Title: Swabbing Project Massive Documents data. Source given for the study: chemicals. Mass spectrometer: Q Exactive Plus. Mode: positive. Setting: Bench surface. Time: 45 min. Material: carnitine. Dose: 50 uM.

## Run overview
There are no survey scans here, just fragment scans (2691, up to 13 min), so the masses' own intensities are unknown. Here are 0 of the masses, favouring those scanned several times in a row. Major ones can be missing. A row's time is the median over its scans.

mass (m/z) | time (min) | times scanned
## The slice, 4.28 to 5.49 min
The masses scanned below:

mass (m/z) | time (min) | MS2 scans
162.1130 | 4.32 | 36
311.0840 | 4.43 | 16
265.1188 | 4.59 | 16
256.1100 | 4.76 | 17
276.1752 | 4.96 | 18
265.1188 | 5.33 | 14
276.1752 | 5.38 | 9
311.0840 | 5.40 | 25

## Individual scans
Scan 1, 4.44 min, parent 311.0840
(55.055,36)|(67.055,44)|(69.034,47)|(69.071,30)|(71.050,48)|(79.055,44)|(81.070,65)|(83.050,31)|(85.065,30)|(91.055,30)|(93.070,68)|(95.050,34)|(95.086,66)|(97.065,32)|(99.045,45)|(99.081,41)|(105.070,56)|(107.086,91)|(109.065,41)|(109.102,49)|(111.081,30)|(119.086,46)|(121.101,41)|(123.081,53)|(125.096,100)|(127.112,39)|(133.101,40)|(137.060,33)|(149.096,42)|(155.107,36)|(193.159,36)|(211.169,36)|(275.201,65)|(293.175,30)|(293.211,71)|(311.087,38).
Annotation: [M+H]+ of C12H14N4O4S; a weak lead is Sulfadimethoxine, COc1cc(NS(=O)(=O)c2ccc(N)cc2)nc(OC)n1 or something close to it. A better scan would help confirm this. Confidence 0.57.
Ranked candidates for C12H14N4O4S [M+H]+: Sulfadimethoxine, COc1cc(NS(=O)(=O)c2ccc(N)cc2)nc(OC)n1 0.20; Sulfadoxine, COc1ncnc(NS(=O)(=O)c2ccc(N)cc2)c1OC 0.06; something else 0.74
Assigned peaks: 55.055: C4H7+; 67.055: C5H7+; 69.034: C4H5O+; 69.071: C5H9+; 71.050: C4H7O+; 79.055: C6H7+; 81.070: C6H9+; 83.050: C5H7O+; 85.065: C5H9O+; 91.055: C7H7+; 93.070: C7H9+; 95.050: C6H7O+; 95.086: C7H11+; 97.065: C6H9O+; 99.045: C5H7O2+; 99.081: C6H11O+; 105.070: C8H9+; 107.086: C8H11+; 109.065: C7H9O+; 109.102: C8H13+; 111.081: C7H11O+; 119.086: C9H11+; 121.101: C9H13+; 123.081: C8H11O+; 125.096: C8H13O+; 133.101: C10H13+; 137.060: C8H9O2+; 149.096: C10H13O+; 155.107: C9H15O2+

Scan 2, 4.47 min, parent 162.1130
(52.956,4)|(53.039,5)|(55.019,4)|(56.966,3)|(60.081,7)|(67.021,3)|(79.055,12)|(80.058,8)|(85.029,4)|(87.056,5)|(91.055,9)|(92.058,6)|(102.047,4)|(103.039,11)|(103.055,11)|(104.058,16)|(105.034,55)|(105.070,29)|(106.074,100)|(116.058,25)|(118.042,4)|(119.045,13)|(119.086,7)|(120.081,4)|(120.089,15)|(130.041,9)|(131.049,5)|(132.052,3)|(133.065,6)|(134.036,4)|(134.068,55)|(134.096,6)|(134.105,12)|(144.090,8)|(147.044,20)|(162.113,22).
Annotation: The ion is C7H16NO3+. A better scan would help confirm this. Some main peaks are unassigned, so the spectrum may be mixed.

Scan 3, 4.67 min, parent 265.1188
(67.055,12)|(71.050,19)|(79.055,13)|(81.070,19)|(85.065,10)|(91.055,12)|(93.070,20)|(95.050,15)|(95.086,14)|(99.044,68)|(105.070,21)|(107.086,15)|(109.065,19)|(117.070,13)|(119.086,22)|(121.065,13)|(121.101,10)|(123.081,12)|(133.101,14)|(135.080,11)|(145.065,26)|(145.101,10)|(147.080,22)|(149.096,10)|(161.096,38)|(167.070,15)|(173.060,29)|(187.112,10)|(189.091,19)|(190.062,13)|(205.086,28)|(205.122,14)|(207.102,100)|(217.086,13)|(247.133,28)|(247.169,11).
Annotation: [M+H]+ of C13H16N2O4, probably Phenylacetylglutamine, NC(=O)CCC(NC(=O)Cc1ccccc1)C(=O)O. Confidence 0.75. Class: Carboxylic acids and derivatives. A better scan would help confirm this.
Ranked candidates for C13H16N2O4 [M+H]+: Phenylacetylglutamine, NC(=O)CCC(NC(=O)Cc1ccccc1)C(=O)O 0.75; something else 0.25
Assigned peaks: 67.055: C5H7+; 71.050: C4H7O+; 79.055: C6H7+; 81.070: C6H9+; 85.065: C5H9O+; 91.055: C7H7+ benzyl/tropylium; 93.070: C7H9+; 95.050: C6H7O+; 95.086: C7H11+; 99.044: C5H7O2+; 105.070: C8H9+; 107.086: C8H11+; 109.065: C7H9O+; 117.070: C9H9+; 119.086: C9H11+; 121.065: C8H9O+; 121.101: C9H13+; 123.081: C8H11O+; 133.101: C10H13+; 135.080: C9H11O+; 145.065: C10H9O+; 145.101: C11H13+; 147.080: C10H11O+; 149.096: C10H13O+; 161.096: C11H13O+; 167.070: C9H11O3+ (C4H6N2O lost); 173.060: C11H9O2+ (C2H8N2O2 lost); 189.091: C12H13O2+ (CH4N2O2 lost); 190.062: C11H10O3+•; 205.086: C12H13O3+ (CH4N2O lost); 207.102: C12H15O3+ (CH2N2O lost)

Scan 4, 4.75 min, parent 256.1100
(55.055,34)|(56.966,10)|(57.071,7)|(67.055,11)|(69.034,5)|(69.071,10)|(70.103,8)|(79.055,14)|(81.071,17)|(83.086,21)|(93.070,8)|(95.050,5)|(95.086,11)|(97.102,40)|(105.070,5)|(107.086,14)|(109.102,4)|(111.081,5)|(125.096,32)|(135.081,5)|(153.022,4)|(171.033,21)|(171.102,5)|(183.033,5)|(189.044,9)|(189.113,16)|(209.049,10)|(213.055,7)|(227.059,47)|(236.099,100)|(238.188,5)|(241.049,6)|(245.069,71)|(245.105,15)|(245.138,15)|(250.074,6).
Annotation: Ion formula probably C13H19ClNO2+. A better scan would help confirm this. Some main peaks are unassigned, so the spectrum may be mixed.

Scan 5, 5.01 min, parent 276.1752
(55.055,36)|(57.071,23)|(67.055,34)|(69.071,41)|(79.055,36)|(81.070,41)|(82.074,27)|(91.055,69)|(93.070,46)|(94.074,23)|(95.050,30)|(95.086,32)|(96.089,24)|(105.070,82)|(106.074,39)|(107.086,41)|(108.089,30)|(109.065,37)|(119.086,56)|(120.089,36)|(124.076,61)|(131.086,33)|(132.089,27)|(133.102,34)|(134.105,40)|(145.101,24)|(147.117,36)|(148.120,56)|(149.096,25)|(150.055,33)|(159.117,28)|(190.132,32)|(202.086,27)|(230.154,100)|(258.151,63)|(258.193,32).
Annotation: Ion formula probably C20H22N+. A better scan would help confirm this.

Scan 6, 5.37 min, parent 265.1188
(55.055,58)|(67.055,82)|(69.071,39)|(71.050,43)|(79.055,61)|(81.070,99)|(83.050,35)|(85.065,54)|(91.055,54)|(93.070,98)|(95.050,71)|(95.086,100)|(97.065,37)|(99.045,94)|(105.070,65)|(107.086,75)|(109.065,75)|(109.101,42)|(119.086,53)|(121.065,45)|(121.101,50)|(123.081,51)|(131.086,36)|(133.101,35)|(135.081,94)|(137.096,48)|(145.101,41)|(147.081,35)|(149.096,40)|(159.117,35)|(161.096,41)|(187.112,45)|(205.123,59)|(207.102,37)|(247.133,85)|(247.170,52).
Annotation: Ion formula probably C13H17N2O4+. A better scan would help confirm this. Confidence 0.83.
Ranked candidates for C13H16N2O4 [M+H]+: Phenylacetylglutamine, NC(=O)CCC(NC(=O)Cc1ccccc1)C(=O)O 0.17; something else 0.83
Assigned peaks: 55.055: C4H7+; 67.055: C5H7+; 69.071: C5H9+; 71.050: C4H7O+; 79.055: C6H7+; 81.070: C6H9+; 83.050: C5H7O+; 85.065: C5H9O+; 91.055: C7H7+; 93.070: C7H9+; 95.050: C6H7O+; 95.086: C7H11+; 97.065: C6H9O+; 99.045: C5H7O2+; 105.070: C8H9+; 107.086: C8H11+; 109.065: C7H9O+; 109.101: C8H13+; 119.086: C9H11+; 121.065: C8H9O+; 121.101: C9H13+; 123.081: C8H11O+; 131.086: C10H11+; 133.101: C10H13+; 135.081: C9H11O+; 137.096: C9H13O+; 145.101: C11H13+; 147.081: C10H11O+; 149.096: C10H13O+; 159.117: C12H15+; 161.096: C11H13O+; 207.102: C12H15O3+ (CH2N2O lost)

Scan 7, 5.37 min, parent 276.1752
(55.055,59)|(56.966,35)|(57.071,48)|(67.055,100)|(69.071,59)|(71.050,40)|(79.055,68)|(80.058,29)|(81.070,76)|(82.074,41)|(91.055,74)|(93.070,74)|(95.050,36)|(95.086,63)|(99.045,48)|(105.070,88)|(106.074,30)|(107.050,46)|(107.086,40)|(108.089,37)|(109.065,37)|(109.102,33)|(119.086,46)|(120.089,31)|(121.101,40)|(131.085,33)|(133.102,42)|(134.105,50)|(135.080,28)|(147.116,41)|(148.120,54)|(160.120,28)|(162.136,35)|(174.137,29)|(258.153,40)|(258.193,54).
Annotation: Ion formula probably C20H22N+. A better scan would help confirm this. Confidence 0.86.
Assigned peaks: 55.055: C4H7+; 57.071: C4H9+; 67.055: C5H7+; 69.071: C5H9+; 79.055: C6H7+; 81.070: C6H9+; 91.055: C7H7+; 93.070: C7H9+; 95.086: C7H11+; 105.070: C8H9+; 107.086: C8H11+; 109.102: C8H13+; 119.086: C9H11+; 121.101: C9H13+; 131.085: C10H11+; 133.102: C10H13+; 147.116: C11H15+

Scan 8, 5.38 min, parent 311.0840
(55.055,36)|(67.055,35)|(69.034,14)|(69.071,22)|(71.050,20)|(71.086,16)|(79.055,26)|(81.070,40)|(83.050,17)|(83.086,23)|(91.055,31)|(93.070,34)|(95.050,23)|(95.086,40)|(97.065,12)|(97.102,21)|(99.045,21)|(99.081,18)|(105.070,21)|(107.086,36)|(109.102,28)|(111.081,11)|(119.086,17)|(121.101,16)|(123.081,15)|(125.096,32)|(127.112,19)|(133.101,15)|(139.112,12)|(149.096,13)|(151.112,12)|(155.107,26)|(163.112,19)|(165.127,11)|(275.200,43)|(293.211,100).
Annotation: Small ions: 119.086 C9H11+, 109.102 C8H13+, 107.086 C8H11+, 105.070 C8H9+, 97.102 C7H13+, 95.086 C7H11+, 93.070 C7H9+, 91.055 C7H7+, 83.086 C6H11+, 81.070 C6H9+, 79.055 C6H7+, 71.086 C5H11+, 71.050 C4H7O+, 69.071 C5H9+, 69.034 C4H5O+, 67.055 C5H7+, 55.055 C4H7+. Commonly read as 91.055 (benzyl or tropylium), though other structures fit.

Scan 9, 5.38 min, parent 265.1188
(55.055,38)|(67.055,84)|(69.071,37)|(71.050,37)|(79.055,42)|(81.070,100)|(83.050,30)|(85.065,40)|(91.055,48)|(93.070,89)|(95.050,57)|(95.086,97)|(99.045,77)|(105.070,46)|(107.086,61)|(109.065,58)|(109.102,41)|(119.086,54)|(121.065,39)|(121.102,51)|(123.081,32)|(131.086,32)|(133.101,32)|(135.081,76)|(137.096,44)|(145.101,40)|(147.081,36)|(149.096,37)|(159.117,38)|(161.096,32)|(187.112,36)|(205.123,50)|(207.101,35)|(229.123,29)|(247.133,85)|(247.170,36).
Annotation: Ion formula probably C13H17N2O4+. A better scan would help confirm this. Confidence 0.83.
Ranked candidates for C13H16N2O4 [M+H]+: Phenylacetylglutamine, NC(=O)CCC(NC(=O)Cc1ccccc1)C(=O)O 0.17; something else 0.83
Assigned peaks: 55.055: C4H7+; 67.055: C5H7+; 69.071: C5H9+; 71.050: C4H7O+; 79.055: C6H7+; 81.070: C6H9+; 83.050: C5H7O+; 85.065: C5H9O+; 91.055: C7H7+; 93.070: C7H9+; 95.050: C6H7O+; 95.086: C7H11+; 99.045: C5H7O2+; 105.070: C8H9+; 107.086: C8H11+; 109.065: C7H9O+; 109.102: C8H13+; 119.086: C9H11+; 121.065: C8H9O+; 121.102: C9H13+; 123.081: C8H11O+; 131.086: C10H11+; 133.101: C10H13+; 135.081: C9H11O+; 137.096: C9H13O+; 145.101: C11H13+; 147.081: C10H11O+; 149.096: C10H13O+; 159.117: C12H15+; 161.096: C11H13O+; 207.101: C12H15O3+ (CH2N2O lost)

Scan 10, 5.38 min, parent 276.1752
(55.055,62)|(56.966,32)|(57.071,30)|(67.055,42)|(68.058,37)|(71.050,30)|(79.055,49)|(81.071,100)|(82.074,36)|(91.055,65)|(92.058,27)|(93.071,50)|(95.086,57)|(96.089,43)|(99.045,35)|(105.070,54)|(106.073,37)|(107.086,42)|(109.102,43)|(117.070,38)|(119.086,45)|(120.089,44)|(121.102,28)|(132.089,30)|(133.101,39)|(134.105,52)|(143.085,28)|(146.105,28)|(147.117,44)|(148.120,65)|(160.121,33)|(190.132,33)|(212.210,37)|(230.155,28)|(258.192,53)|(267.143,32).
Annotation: Ion formula probably C20H22N+. A better scan would help confirm this. Confidence 0.86.
Assigned peaks: 55.055: C4H7+; 57.071: C4H9+; 67.055: C5H7+; 79.055: C6H7+; 81.071: C6H9+; 91.055: C7H7+; 93.071: C7H9+; 95.086: C7H11+; 105.070: C8H9+; 107.086: C8H11+; 109.102: C8H13+; 117.070: C9H9+; 119.086: C9H11+; 121.102: C9H13+; 133.101: C10H13+; 143.085: C11H11+; 147.117: C11H15+

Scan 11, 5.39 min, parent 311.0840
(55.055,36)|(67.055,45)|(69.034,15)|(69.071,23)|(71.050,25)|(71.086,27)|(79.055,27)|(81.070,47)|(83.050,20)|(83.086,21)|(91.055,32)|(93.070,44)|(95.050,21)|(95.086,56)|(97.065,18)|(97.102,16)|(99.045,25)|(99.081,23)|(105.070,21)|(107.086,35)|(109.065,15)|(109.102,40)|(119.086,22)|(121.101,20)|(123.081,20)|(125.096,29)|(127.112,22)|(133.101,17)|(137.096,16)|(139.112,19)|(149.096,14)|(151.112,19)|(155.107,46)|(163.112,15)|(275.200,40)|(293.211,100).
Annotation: Small ions: 119.086 C9H11+, 109.102 C8H13+, 107.086 C8H11+, 105.070 C8H9+, 97.102 C7H13+, 95.086 C7H11+, 93.070 C7H9+, 91.055 C7H7+, 83.086 C6H11+, 83.050 C5H7O+, 81.070 C6H9+, 79.055 C6H7+, 71.086 C5H11+, 71.050 C4H7O+, 69.071 C5H9+, 69.034 C4H5O+, 67.055 C5H7+, 55.055 C4H7+. Commonly read as 91.055 (benzyl or tropylium), though other structures fit.

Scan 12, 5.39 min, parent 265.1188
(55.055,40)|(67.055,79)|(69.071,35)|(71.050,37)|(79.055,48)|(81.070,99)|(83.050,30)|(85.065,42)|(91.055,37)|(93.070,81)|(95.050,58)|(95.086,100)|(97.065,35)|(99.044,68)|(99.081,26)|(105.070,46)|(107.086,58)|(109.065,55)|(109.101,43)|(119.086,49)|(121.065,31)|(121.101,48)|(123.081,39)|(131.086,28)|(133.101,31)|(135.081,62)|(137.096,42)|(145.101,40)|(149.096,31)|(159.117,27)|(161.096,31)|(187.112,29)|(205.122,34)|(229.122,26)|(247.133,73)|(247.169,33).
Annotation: Ion formula probably C13H17N2O4+. A better scan would help confirm this. Confidence 0.83.
Ranked candidates for C13H16N2O4 [M+H]+: Phenylacetylglutamine, NC(=O)CCC(NC(=O)Cc1ccccc1)C(=O)O 0.17; something else 0.83
Assigned peaks: 55.055: C4H7+; 67.055: C5H7+; 69.071: C5H9+; 71.050: C4H7O+; 79.055: C6H7+; 81.070: C6H9+; 83.050: C5H7O+; 85.065: C5H9O+; 91.055: C7H7+; 93.070: C7H9+; 95.050: C6H7O+; 95.086: C7H11+; 97.065: C6H9O+; 99.044: C5H7O2+; 99.081: C6H11O+; 105.070: C8H9+; 107.086: C8H11+; 109.065: C7H9O+; 109.101: C8H13+; 119.086: C9H11+; 121.065: C8H9O+; 121.101: C9H13+; 123.081: C8H11O+; 131.086: C10H11+; 133.101: C10H13+; 135.081: C9H11O+; 137.096: C9H13O+; 145.101: C11H13+; 149.096: C10H13O+; 159.117: C12H15+; 161.096: C11H13O+

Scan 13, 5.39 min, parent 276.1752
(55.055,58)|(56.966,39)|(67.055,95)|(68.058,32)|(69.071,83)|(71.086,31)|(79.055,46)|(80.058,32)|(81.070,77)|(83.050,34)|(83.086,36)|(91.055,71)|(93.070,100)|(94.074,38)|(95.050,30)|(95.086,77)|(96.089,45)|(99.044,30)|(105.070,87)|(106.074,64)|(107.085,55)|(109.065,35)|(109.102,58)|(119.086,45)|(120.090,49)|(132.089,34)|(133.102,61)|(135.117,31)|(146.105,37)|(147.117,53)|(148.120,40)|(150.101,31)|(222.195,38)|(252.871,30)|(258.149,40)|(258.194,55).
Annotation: Ion formula probably C20H22N+. A better scan would help confirm this. Confidence 0.86.
Assigned peaks: 55.055: C4H7+; 67.055: C5H7+; 69.071: C5H9+; 71.086: C5H11+; 79.055: C6H7+; 81.070: C6H9+; 83.086: C6H11+; 91.055: C7H7+; 93.070: C7H9+; 95.086: C7H11+; 105.070: C8H9+; 107.085: C8H11+; 109.102: C8H13+; 119.086: C9H11+; 133.102: C10H13+; 135.117: C10H15+; 147.117: C11H15+

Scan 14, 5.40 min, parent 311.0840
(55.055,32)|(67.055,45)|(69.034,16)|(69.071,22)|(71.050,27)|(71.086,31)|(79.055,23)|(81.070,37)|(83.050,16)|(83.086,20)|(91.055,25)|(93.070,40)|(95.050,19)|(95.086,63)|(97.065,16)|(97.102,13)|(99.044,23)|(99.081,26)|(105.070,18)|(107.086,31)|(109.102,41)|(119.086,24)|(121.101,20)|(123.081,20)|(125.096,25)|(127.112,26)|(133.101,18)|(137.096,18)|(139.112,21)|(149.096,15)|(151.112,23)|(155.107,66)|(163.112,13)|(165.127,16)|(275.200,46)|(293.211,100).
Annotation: Small ions: 119.086 C9H11+, 109.102 C8H13+, 107.086 C8H11+, 105.070 C8H9+, 97.102 C7H13+, 95.086 C7H11+, 93.070 C7H9+, 91.055 C7H7+, 83.086 C6H11+, 83.050 C5H7O+, 81.070 C6H9+, 79.055 C6H7+, 71.086 C5H11+, 71.050 C4H7O+, 69.071 C5H9+, 69.034 C4H5O+, 67.055 C5H7+, 55.055 C4H7+. Commonly read as 91.055 (benzyl or tropylium), though other structures fit.

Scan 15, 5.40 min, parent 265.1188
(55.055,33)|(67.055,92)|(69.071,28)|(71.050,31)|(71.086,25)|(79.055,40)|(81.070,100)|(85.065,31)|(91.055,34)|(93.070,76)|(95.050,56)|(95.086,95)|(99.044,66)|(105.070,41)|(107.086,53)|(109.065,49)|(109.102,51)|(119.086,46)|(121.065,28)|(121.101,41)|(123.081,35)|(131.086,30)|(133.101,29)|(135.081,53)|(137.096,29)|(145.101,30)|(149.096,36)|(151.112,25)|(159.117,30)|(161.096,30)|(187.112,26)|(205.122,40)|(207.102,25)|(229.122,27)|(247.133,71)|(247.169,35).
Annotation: Ion formula probably C13H17N2O4+. A better scan would help confirm this. Confidence 0.83.
Ranked candidates for C13H16N2O4 [M+H]+: Phenylacetylglutamine, NC(=O)CCC(NC(=O)Cc1ccccc1)C(=O)O 0.17; something else 0.83
Assigned peaks: 55.055: C4H7+; 67.055: C5H7+; 69.071: C5H9+; 71.050: C4H7O+; 71.086: C5H11+; 79.055: C6H7+; 81.070: C6H9+; 85.065: C5H9O+; 91.055: C7H7+; 93.070: C7H9+; 95.050: C6H7O+; 95.086: C7H11+; 99.044: C5H7O2+; 105.070: C8H9+; 107.086: C8H11+; 109.065: C7H9O+; 109.102: C8H13+; 119.086: C9H11+; 121.065: C8H9O+; 121.101: C9H13+; 123.081: C8H11O+; 131.086: C10H11+; 133.101: C10H13+; 135.081: C9H11O+; 137.096: C9H13O+; 145.101: C11H13+; 149.096: C10H13O+; 151.112: C10H15O+; 159.117: C12H15+; 161.096: C11H13O+; 207.102: C12H15O3+ (CH2N2O lost)

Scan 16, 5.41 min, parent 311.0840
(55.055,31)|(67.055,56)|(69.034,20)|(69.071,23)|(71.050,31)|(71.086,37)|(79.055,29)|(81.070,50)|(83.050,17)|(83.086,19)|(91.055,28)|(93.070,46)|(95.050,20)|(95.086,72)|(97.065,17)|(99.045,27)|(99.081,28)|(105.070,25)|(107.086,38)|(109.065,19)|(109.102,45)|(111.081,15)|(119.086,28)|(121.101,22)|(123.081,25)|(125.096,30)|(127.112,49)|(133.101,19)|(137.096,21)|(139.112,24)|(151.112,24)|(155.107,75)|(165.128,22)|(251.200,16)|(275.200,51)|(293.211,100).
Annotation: Small ions: 119.086 C9H11+, 109.102 C8H13+, 107.086 C8H11+, 105.070 C8H9+, 95.086 C7H11+, 93.070 C7H9+, 91.055 C7H7+, 83.086 C6H11+, 83.050 C5H7O+, 81.070 C6H9+, 79.055 C6H7+, 71.086 C5H11+, 71.050 C4H7O+, 69.071 C5H9+, 69.034 C4H5O+, 67.055 C5H7+, 55.055 C4H7+. Commonly read as 91.055 (benzyl or tropylium), though other structures fit.

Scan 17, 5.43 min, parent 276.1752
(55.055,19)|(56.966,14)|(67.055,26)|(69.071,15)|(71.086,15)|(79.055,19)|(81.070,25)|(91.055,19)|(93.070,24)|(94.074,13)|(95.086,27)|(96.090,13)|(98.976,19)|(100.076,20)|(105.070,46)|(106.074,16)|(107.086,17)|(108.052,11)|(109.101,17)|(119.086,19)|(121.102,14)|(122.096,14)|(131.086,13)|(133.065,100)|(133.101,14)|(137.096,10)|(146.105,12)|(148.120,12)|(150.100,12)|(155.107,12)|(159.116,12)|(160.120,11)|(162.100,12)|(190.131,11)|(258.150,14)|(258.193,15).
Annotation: Ion formula probably C20H22N+. A better scan would help confirm this. Confidence 0.85.
Assigned peaks: 55.055: C4H7+; 67.055: C5H7+; 69.071: C5H9+; 71.086: C5H11+; 79.055: C6H7+; 81.070: C6H9+; 91.055: C7H7+; 93.070: C7H9+; 95.086: C7H11+; 105.070: C8H9+; 107.086: C8H11+; 109.101: C8H13+; 119.086: C9H11+; 121.102: C9H13+; 122.096: C8H12N+; 131.086: C10H11+; 133.101: C10H13+; 159.116: C12H15+

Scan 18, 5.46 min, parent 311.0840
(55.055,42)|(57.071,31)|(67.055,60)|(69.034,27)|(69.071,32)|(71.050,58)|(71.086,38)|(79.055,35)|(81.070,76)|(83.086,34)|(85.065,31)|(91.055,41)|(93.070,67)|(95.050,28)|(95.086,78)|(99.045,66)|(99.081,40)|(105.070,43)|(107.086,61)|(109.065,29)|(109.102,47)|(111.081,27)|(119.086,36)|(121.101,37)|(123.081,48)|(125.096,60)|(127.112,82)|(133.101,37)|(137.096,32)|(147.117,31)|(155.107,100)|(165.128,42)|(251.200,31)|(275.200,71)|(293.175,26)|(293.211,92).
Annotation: Small ions: 119.086 C9H11+, 109.102 C8H13+, 107.086 C8H11+, 105.070 C8H9+, 95.086 C7H11+, 93.070 C7H9+, 91.055 C7H7+, 85.065 C5H9O+, 83.086 C6H11+, 81.070 C6H9+, 79.055 C6H7+, 71.086 C5H11+, 71.050 C4H7O+, 69.071 C5H9+, 69.034 C4H5O+, 67.055 C5H7+, 57.071 C4H9+, 55.055 C4H7+. Commonly read as 91.055 (benzyl or tropylium), though other structures fit.

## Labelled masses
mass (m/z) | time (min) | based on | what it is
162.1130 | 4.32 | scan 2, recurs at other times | probably C7H16NO3+ (the spectrum may be mixed) (perhaps background, or a peak's tail)
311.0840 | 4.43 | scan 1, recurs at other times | tentatively Sulfadimethoxine or an isomer, C12H14N4O4S [M+H]+, often an added standard (perhaps background, or a peak's tail)
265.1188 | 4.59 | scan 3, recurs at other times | likely Phenylacetylglutamine, C13H16N2O4 [M+H]+ (perhaps background, or a peak's tail)
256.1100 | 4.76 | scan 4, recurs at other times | tentatively C13H19ClNO2+ (the spectrum may be mixed) (perhaps background, or a peak's tail)
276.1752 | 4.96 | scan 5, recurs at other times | tentatively C20H22N+ (perhaps background, or a peak's tail)
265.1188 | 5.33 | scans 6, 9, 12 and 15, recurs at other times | tentatively C13H17N2O4+ (perhaps background, or a peak's tail)
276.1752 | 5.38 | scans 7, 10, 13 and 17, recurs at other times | tentatively C20H22N+ (perhaps background, or a peak's tail)
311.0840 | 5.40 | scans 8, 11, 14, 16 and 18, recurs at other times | unknown (perhaps background, or a peak's tail)